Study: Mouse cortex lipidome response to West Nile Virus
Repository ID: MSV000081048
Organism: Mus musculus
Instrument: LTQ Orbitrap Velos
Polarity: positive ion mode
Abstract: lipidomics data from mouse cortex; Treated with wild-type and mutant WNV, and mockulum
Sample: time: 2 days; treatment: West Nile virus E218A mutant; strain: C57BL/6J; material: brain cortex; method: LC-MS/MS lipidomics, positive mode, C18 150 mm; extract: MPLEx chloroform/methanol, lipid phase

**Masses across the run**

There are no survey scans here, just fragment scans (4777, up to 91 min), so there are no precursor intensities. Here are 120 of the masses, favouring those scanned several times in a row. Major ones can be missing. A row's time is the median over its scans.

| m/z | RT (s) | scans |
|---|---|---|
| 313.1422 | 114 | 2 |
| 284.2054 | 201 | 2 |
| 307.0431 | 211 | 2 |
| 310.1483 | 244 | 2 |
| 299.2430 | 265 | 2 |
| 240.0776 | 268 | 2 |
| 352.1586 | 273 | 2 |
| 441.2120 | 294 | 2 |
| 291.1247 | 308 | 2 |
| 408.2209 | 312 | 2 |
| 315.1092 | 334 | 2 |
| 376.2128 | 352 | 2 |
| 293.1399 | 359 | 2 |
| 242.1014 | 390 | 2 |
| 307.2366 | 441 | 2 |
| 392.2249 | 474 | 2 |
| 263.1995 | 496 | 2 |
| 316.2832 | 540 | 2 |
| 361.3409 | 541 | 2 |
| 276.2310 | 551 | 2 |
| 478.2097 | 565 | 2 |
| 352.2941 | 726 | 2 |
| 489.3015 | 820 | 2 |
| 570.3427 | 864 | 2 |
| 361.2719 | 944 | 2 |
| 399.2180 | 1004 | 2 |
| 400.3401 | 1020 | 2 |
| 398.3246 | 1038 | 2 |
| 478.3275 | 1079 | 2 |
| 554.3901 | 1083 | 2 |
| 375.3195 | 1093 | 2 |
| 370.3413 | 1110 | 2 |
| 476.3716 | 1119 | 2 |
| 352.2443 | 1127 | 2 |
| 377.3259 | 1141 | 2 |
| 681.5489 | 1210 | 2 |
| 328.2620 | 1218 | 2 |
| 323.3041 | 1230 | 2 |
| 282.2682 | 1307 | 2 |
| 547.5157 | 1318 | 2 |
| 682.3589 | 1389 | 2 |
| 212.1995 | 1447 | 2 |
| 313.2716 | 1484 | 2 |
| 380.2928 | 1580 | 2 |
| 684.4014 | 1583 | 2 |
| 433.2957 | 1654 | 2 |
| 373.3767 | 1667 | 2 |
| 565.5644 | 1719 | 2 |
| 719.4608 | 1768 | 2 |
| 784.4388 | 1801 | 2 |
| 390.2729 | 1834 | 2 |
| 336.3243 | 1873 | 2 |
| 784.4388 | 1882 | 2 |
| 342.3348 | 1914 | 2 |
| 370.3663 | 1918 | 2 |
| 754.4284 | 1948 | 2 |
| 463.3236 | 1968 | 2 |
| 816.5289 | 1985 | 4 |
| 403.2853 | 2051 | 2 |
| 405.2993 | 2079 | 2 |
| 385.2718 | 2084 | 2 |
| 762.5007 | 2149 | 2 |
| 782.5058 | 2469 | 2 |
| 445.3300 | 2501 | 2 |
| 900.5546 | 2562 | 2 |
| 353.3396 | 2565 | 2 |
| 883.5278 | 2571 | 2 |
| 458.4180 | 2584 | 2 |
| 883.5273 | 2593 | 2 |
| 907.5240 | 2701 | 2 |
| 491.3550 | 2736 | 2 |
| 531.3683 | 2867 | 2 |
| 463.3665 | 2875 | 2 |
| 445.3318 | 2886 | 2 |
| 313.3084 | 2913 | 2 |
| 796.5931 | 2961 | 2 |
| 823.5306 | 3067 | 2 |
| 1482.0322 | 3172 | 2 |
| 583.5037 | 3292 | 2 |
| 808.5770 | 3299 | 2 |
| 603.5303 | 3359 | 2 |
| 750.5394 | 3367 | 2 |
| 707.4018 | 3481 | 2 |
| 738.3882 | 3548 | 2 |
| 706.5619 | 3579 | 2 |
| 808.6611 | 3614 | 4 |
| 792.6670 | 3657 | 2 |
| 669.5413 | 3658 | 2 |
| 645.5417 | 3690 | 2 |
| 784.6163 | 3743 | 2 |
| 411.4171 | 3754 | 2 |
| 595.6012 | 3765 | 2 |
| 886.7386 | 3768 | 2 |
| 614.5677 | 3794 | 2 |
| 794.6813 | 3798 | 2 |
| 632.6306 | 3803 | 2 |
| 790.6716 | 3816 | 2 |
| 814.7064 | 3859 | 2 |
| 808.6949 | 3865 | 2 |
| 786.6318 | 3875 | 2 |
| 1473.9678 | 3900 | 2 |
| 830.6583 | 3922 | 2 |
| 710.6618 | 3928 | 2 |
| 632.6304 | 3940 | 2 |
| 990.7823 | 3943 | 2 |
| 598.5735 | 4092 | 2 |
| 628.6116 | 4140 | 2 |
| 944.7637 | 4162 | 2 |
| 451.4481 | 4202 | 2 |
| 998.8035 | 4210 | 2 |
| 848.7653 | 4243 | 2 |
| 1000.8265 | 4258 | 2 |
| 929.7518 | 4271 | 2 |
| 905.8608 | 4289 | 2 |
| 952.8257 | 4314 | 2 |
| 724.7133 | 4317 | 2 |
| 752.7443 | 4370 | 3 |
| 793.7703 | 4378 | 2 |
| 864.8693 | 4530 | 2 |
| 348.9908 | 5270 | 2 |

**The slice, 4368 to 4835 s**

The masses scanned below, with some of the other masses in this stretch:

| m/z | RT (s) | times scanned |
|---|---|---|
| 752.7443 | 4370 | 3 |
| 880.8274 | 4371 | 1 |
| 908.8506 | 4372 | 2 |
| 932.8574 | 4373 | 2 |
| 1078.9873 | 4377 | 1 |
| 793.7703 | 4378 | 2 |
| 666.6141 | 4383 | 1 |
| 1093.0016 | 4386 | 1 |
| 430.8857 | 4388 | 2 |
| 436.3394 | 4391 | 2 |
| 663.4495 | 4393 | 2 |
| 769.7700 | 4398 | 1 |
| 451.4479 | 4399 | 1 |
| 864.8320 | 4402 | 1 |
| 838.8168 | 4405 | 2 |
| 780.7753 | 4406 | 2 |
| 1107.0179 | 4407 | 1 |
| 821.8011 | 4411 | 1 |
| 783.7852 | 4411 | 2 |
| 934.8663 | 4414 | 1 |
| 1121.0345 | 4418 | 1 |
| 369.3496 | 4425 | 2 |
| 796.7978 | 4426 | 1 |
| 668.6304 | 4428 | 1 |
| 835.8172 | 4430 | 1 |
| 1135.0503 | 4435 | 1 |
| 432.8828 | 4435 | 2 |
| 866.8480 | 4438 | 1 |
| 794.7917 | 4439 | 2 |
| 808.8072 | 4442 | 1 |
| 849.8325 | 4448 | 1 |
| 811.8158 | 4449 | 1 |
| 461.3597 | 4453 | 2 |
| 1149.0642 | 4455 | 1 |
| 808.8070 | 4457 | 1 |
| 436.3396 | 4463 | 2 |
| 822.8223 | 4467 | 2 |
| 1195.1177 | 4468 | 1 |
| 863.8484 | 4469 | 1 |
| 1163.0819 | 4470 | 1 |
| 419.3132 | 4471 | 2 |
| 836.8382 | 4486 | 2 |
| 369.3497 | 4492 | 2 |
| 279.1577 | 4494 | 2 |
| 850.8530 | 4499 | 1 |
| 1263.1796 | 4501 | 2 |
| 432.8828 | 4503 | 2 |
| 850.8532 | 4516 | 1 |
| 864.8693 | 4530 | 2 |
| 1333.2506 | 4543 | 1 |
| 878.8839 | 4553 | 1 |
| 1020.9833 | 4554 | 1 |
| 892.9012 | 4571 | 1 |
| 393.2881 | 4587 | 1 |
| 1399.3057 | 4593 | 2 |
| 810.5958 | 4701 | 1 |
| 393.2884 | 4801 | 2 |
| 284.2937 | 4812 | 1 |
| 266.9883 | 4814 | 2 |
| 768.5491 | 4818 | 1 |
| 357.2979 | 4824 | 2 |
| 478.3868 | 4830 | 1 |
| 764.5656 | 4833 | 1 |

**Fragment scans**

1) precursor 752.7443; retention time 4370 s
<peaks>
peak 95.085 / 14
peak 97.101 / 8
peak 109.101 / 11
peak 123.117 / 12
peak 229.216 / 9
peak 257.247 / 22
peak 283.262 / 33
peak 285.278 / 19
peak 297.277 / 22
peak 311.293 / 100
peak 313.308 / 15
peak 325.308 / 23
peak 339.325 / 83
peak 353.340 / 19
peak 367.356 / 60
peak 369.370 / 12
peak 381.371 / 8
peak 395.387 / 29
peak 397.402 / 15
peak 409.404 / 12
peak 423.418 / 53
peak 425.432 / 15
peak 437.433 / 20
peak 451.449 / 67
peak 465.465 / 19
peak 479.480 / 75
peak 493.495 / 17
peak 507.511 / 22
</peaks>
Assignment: Ion C48H98NO4+, likely [M+NH4]+ of C48H94O4; structure open.
Fragment ions:
- m/z 507.511 C34H67O2+
- m/z 493.495 C33H65O2+
- m/z 479.480 C32H63O2+
- m/z 465.465 C31H61O2+
- m/z 451.449 C30H59O2+
- m/z 437.433 C29H57O2+
- m/z 425.432 C28H57O2+
- m/z 423.418 C28H55O2+
- m/z 409.404 C27H53O2+
- m/z 397.402 C26H53O2+
- m/z 395.387 C26H51O2+
- m/z 381.371 C25H49O2+
- m/z 369.370 C24H49O2+
- m/z 367.356 C24H47O2+
- m/z 353.340 C23H45O2+
- m/z 339.325 C22H43O2+
- m/z 325.308 C21H41O2+
- m/z 313.308 C20H41O2+
- m/z 311.293 C20H39O2+
- m/z 297.277 C19H37O2+
- m/z 285.278 C18H37O2+
- m/z 283.262 C18H35O2+
- m/z 257.247 C16H33O2+
- m/z 229.216 C14H29O2+
- m/z 123.117 C9H15+
- m/z 109.101 C8H13+
- m/z 97.101 C7H13+
- m/z 95.085 C7H11+

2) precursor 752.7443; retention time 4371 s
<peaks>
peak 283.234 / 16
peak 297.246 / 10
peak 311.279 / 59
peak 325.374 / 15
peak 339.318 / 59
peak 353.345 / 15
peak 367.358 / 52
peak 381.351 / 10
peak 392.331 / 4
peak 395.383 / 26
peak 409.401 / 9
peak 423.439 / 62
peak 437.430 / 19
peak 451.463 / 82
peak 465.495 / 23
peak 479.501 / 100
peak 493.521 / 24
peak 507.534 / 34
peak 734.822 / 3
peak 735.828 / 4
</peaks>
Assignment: Best ion formula, uncertain: C48H98NO4+. This scan alone may not settle the call.

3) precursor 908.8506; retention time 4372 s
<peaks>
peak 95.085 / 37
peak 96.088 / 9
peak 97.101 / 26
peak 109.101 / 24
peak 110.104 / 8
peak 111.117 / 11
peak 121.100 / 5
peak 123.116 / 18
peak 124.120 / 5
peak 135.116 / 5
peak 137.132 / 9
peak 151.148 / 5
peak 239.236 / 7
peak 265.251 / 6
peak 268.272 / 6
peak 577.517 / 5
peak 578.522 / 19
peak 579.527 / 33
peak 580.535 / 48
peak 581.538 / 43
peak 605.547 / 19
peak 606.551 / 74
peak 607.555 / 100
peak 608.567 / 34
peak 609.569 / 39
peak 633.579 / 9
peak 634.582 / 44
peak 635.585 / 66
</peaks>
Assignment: Best ion formula, uncertain: C57H112NO6+. What was isolated is the M+2 isotope of that ion.

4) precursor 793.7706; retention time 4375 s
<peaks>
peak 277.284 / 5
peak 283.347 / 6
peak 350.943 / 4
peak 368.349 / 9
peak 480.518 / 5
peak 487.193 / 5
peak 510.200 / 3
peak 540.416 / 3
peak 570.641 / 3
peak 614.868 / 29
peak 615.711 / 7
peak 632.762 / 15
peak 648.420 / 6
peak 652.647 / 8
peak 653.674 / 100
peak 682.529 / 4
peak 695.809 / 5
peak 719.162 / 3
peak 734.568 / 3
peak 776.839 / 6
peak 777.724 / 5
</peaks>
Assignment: Best ion formula, uncertain: C50H101N2O4+. This scan alone may not settle the call.

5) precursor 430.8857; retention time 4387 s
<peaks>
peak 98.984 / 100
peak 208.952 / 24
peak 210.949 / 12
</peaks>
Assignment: Likely inorganic or metal-containing ion.

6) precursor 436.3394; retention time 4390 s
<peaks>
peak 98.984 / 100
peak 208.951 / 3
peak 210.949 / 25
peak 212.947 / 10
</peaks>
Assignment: Best ion formula, uncertain: C26H46NO4+. This scan alone may not settle the call. Some main peaks are unassigned, so the spectrum may be mixed.

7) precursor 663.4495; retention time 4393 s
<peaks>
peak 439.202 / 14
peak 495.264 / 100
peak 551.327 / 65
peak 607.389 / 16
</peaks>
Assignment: [M+H]+ of C42H63O4P, probably Tris(2,4-di-tert-butylphenyl)phosphate, CC(C)(C)c1ccc(OP(=O)(Oc2ccc(C(C)(C)C)cc2C(C)(C)C)Oc2ccc(C(C)(C)C)cc2C(C)(C)C)c(C(C)(C)C)c1. Likely class: Organic phosphoric acids and derivatives.
Structure candidates for C42H63O4P [M+H]+, most likely first:
- Tris(2,4-di-tert-butylphenyl)phosphate, CC(C)(C)c1ccc(OP(=O)(Oc2ccc(C(C)(C)C)cc2C(C)(C)C)Oc2ccc(C(C)(C)C)cc2C(C)(C)C)c(C(C)(C)C)c1 80%
- tris(3,5-ditert-butylphenyl) phosphate, CC(C)(C)c1cc(OP(=O)(Oc2cc(C(C)(C)C)cc(C(C)(C)C)c2)Oc2cc(C(C)(C)C)cc(C(C)(C)C)c2)cc(C(C)(C)C)c1 4%
- none of these 16%
Fragment ions:
- m/z 607.389 C38H56O4P+ (C4H8 lost)
- m/z 551.327 C34H48O4P+ (C8H16 lost)
- m/z 495.264 C30H40O4P+ (C12H24 lost)
- m/z 439.202 C26H32O4P+

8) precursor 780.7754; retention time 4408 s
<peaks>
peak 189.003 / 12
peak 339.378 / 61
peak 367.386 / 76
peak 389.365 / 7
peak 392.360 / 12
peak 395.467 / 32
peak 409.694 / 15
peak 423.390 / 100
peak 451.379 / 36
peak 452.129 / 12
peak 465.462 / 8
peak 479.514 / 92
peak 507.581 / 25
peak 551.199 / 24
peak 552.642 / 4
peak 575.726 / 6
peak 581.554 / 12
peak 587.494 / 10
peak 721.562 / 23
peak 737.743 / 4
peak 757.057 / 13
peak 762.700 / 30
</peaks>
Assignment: Best ion formula, uncertain: C50H102NO4+. This scan alone may not settle the call. Some main peaks are unassigned, so the spectrum may be mixed.

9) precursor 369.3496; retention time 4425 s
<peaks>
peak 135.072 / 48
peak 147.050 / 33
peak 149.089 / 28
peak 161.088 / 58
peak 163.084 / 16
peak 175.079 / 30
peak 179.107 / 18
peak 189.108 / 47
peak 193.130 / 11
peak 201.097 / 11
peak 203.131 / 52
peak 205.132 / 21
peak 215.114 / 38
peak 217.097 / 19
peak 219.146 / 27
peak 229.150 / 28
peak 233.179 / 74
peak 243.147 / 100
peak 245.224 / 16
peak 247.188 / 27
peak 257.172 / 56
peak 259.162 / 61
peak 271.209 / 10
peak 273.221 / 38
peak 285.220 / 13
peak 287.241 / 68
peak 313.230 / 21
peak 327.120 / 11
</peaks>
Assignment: Composition C27H45+; not identified further. This scan alone may not settle the call. Some main peaks are unassigned, so the spectrum may be mixed.

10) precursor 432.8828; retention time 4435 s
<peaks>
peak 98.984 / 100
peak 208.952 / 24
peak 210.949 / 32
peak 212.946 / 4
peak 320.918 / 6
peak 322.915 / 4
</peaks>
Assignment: Likely inorganic or metal-containing ion.

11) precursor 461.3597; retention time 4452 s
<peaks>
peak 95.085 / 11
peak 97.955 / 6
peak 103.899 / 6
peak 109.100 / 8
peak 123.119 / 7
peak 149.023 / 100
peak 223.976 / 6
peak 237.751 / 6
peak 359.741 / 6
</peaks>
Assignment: Ion C29H49O4+, likely [M+H]+ of C29H48O4; structure open.
Structure candidates for C29H48O4 [M+H]+, most likely first:
- 1-O-decyl 2-O-undecyl benzene-1,2-dicarboxylate, CCCCCCCCCCCOC(=O)c1ccccc1C(=O)OCCCCCCCCCC 19%
- 2-henicosoxycarbonylbenzoic acid, CCCCCCCCCCCCCCCCCCCCCOC(=O)c1ccccc1C(=O)O 7%
- 1-O-decyl 2-O-(9-methyldecyl) benzene-1,2-dicarboxylate, CCCCCCCCCCOC(=O)c1ccccc1C(=O)OCCCCCCCCC(C)C 3%
- none of these 71%
Fragment ions:
- m/z 149.023 C8H5O3+
- m/z 109.100 C8H13+
- m/z 95.085 C7H11+

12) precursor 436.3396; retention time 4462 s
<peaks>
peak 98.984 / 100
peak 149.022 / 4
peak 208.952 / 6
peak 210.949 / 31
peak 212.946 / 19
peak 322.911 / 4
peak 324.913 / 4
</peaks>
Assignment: Best ion formula, uncertain: C26H46NO4+. This scan alone may not settle the call. Some main peaks are unassigned, so the spectrum may be mixed.

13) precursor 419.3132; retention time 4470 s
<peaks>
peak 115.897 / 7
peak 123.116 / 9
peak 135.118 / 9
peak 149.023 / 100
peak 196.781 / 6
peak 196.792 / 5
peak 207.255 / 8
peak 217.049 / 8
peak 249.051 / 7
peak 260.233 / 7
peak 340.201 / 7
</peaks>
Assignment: Ion C26H43O4+, likely [M+H]+ of C26H42O4; structure open.
Structure candidates for C26H42O4 [M+H]+, most likely first:
- Diisononyl phthalate, CC(C)CCCCCCOC(=O)c1ccccc1C(=O)OCCCCCCC(C)C 18%
- Octyl decyl phthalate, CCCCCCCCCCOC(=O)c1ccccc1C(=O)OCCCCCCCC 6%
- 2-O-(5-methylhexyl) 1-O-undecyl benzene-1,2-dicarboxylate, CCCCCCCCCCCOC(=O)c1ccccc1C(=O)OCCCCC(C)C 4%
- 1-O-dodecyl 2-O-(4-methylpentyl) benzene-1,2-dicarboxylate, CCCCCCCCCCCCOC(=O)c1ccccc1C(=O)OCCCC(C)C 4%
- Dinonyl phthalate, CCCCCCCCCOC(=O)c1ccccc1C(=O)OCCCCCCCCC 4%
- none of these 64%
Fragment ions:
- m/z 149.023 C8H5O3+
- m/z 123.116 C9H15+

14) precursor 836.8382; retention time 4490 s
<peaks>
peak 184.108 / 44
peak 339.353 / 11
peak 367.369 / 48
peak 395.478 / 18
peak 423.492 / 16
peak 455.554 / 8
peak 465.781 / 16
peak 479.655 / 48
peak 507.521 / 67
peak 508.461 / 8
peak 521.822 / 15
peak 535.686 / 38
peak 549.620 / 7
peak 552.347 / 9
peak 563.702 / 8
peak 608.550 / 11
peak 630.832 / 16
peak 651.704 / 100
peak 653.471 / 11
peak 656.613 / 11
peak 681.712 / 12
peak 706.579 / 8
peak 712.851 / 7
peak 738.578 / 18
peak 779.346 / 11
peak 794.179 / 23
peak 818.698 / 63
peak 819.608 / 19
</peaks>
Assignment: Best ion formula, uncertain: C54H110NO4+. This scan alone may not settle the call.

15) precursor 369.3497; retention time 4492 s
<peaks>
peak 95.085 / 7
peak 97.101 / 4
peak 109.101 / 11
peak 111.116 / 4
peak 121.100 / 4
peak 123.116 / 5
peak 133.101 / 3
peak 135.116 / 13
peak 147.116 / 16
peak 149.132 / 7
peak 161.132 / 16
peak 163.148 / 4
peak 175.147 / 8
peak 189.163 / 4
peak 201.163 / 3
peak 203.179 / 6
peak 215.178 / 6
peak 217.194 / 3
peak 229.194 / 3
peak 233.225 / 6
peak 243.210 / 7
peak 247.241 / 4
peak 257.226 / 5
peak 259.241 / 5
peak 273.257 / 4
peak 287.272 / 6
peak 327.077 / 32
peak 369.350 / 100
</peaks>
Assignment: Composition C27H45+; not identified further.
Fragment ions:
- m/z 369.350 C27H45+ (precursor)
- m/z 287.272 C21H35+ (C6H10 lost)
- m/z 273.257 C20H33+ (C7H12 lost)
- m/z 259.241 C19H31+ (C8H14 lost)
- m/z 257.226 C19H29+ (C8H16 lost)
- m/z 247.241 C18H31+ (C9H14 lost)
- m/z 243.210 C18H27+ (C9H18 lost)
- m/z 233.225 C17H29+ (C10H16 lost)
- m/z 229.194 C17H25+ (C10H20 lost)
- m/z 217.194 C16H25+ (C11H20 lost)
- m/z 215.178 C16H23+ (C11H22 lost)
- m/z 203.179 C15H23+ (C12H22 lost)
- m/z 201.163 C15H21+ (C12H24 lost)
- m/z 189.163 C14H21+ (C13H24 lost)
- m/z 175.147 C13H19+ (C14H26 lost)
- m/z 163.148 C12H19+
- m/z 161.132 C12H17+
- m/z 149.132 C11H17+
- m/z 147.116 C11H15+
- m/z 135.116 C10H15+
- m/z 133.101 C10H13+
- m/z 123.116 C9H15+
- m/z 121.100 C9H13+
- m/z 111.116 C8H15+
- m/z 109.101 C8H13+
- m/z 97.101 C7H13+
- m/z 95.085 C7H11+

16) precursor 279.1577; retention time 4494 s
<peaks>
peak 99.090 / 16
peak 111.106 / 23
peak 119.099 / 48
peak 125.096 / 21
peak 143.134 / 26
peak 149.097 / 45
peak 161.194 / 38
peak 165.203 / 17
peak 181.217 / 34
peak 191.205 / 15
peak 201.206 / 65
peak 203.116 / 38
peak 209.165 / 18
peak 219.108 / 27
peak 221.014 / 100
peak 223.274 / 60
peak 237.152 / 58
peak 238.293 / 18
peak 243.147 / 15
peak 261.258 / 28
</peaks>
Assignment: Composition C16H23O4+; not identified further. This scan alone may not settle the call.

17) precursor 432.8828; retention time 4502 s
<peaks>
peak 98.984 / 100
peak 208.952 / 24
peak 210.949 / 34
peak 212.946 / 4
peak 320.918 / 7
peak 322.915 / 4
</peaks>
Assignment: Likely inorganic or metal-containing ion.

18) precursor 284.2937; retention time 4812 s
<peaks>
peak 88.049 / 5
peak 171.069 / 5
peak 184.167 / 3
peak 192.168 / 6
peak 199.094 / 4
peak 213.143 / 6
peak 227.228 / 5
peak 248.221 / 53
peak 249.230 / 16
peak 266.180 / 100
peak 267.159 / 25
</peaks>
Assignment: Best ion formula, uncertain: C18H38NO+.

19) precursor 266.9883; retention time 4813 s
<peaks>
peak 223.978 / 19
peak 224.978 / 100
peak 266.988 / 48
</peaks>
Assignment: Likely inorganic or metal-containing ion.

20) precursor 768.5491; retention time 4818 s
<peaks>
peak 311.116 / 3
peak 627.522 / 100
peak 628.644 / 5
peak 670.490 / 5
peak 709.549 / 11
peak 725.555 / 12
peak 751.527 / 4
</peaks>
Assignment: Best ion formula, uncertain: C43H79NO8P+. This scan alone may not settle the call.
Fragment ions:
- m/z 751.527 C43H76O8P+ (NH3 lost)
- m/z 709.549 C42H78O6P+ (CHNO2 lost)

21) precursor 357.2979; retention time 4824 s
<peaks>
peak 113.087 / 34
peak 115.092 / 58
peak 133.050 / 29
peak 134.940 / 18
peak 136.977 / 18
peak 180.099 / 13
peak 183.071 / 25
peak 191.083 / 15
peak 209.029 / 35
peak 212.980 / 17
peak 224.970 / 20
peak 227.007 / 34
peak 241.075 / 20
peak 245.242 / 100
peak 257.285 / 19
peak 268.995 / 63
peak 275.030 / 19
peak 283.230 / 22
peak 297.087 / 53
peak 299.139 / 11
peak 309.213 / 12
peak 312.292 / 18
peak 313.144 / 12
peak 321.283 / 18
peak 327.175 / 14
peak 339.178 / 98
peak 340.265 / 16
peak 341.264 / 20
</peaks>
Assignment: Best ion formula, uncertain: C21H41O4+. Some main peaks are unassigned, so the spectrum may be mixed.

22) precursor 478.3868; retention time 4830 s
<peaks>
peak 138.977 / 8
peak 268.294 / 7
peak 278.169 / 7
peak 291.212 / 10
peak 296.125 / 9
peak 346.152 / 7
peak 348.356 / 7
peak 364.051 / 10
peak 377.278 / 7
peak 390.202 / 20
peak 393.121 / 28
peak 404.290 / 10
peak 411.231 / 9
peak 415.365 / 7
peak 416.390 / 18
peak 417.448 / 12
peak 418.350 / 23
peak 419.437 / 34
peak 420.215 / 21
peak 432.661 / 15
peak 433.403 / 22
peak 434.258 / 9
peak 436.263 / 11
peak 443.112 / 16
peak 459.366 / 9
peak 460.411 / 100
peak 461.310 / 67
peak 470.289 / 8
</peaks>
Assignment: Best ion formula, uncertain: C29H52NO4+. Some main peaks are unassigned, so the spectrum may be mixed.

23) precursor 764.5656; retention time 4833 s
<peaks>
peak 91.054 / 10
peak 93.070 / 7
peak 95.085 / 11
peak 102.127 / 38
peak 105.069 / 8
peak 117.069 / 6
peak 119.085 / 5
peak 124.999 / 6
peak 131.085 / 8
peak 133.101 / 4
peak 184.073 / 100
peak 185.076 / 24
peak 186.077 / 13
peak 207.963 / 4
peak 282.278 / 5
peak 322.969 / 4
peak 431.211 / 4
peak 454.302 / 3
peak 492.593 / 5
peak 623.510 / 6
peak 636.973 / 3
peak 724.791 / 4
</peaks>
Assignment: Fragments with one fitting formula: 131.085 C10H11+, 119.085 C9H11+, 117.069 C9H9+, 105.069 C8H9+, 102.127 C6H16N+, 95.085 C7H11+, 93.070 C7H9+, 91.054 C7H7+. Formula: undetermined. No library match.

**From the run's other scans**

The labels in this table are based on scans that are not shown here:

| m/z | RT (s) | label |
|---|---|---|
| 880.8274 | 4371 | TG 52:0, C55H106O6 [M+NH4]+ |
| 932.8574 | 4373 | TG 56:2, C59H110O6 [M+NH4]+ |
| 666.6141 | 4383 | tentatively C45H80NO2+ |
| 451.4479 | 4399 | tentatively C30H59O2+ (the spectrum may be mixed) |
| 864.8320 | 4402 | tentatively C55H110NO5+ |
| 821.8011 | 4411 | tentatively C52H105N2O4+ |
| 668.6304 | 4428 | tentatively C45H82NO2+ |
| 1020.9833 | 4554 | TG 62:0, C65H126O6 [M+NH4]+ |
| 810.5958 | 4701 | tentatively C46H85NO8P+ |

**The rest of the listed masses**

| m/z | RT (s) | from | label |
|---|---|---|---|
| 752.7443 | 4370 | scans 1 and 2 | probably C48H94O4 [M+NH4]+ |
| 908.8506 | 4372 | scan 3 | perhaps an isotope peak of C57H112NO6+ |
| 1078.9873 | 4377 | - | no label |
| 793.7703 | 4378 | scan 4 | tentatively C50H101N2O4+ |
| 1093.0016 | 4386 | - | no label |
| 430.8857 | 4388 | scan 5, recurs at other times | probably an inorganic or metal-containing ion (perhaps background, or a peak's tail) |
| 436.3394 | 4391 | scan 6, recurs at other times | tentatively C26H46NO4+ (the spectrum may be mixed) (perhaps background, or a peak's tail) |
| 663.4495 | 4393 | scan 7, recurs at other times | likely Tris(2,4-di-tert-butylphenyl)phosphate, C42H63O4P [M+H]+, usually a lab contaminant (perhaps background, or a peak's tail) |
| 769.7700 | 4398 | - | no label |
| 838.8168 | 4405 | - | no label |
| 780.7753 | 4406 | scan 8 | tentatively C50H102NO4+ (the spectrum may be mixed) |
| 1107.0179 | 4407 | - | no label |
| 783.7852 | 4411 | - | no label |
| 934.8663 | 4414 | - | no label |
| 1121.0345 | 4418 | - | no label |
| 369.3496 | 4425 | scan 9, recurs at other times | probably C27H45+ (the spectrum may be mixed) (perhaps background, or a peak's tail) |
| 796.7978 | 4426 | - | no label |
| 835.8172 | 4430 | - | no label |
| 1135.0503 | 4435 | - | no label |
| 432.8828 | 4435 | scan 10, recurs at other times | probably an inorganic or metal-containing ion (perhaps background, or a peak's tail) |
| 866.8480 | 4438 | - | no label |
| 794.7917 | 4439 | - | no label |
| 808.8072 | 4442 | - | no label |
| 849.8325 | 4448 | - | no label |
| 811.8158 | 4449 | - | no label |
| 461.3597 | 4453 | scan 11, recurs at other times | probably C29H48O4 [M+H]+ (perhaps background, or a peak's tail) |
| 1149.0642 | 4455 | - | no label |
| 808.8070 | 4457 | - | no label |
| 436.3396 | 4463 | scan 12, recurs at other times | tentatively C26H46NO4+ (the spectrum may be mixed) (perhaps background, or a peak's tail) |
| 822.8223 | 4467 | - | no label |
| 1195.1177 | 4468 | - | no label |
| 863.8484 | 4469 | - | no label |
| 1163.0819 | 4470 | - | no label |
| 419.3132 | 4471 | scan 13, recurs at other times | probably C26H42O4 [M+H]+ (perhaps background, or a peak's tail) |
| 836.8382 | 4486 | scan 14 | tentatively C54H110NO4+ |
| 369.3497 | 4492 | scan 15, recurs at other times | C27H45+ (perhaps background, or a peak's tail) |
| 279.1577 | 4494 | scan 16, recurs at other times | probably C16H23O4+ (perhaps background, or a peak's tail) |
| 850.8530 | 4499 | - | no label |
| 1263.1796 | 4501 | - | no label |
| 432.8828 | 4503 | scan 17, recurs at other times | probably an inorganic or metal-containing ion (perhaps background, or a peak's tail) |
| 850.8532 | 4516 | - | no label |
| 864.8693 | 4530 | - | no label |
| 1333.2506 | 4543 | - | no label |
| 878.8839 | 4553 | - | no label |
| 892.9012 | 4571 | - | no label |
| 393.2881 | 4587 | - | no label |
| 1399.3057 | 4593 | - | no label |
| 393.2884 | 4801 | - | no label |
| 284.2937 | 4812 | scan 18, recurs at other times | tentatively C18H38NO+ (perhaps background, or a peak's tail) |
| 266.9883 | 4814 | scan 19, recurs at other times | probably an inorganic or metal-containing ion (perhaps background, or a peak's tail) |
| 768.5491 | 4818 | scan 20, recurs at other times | tentatively C43H79NO8P+ (perhaps background, or a peak's tail) |
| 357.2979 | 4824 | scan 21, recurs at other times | tentatively C21H41O4+ (the spectrum may be mixed) (perhaps background, or a peak's tail) |
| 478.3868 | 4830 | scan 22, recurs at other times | tentatively C29H52NO4+ (the spectrum may be mixed) (perhaps background, or a peak's tail) |
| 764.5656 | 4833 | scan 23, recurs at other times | no label (perhaps background, or a peak's tail) |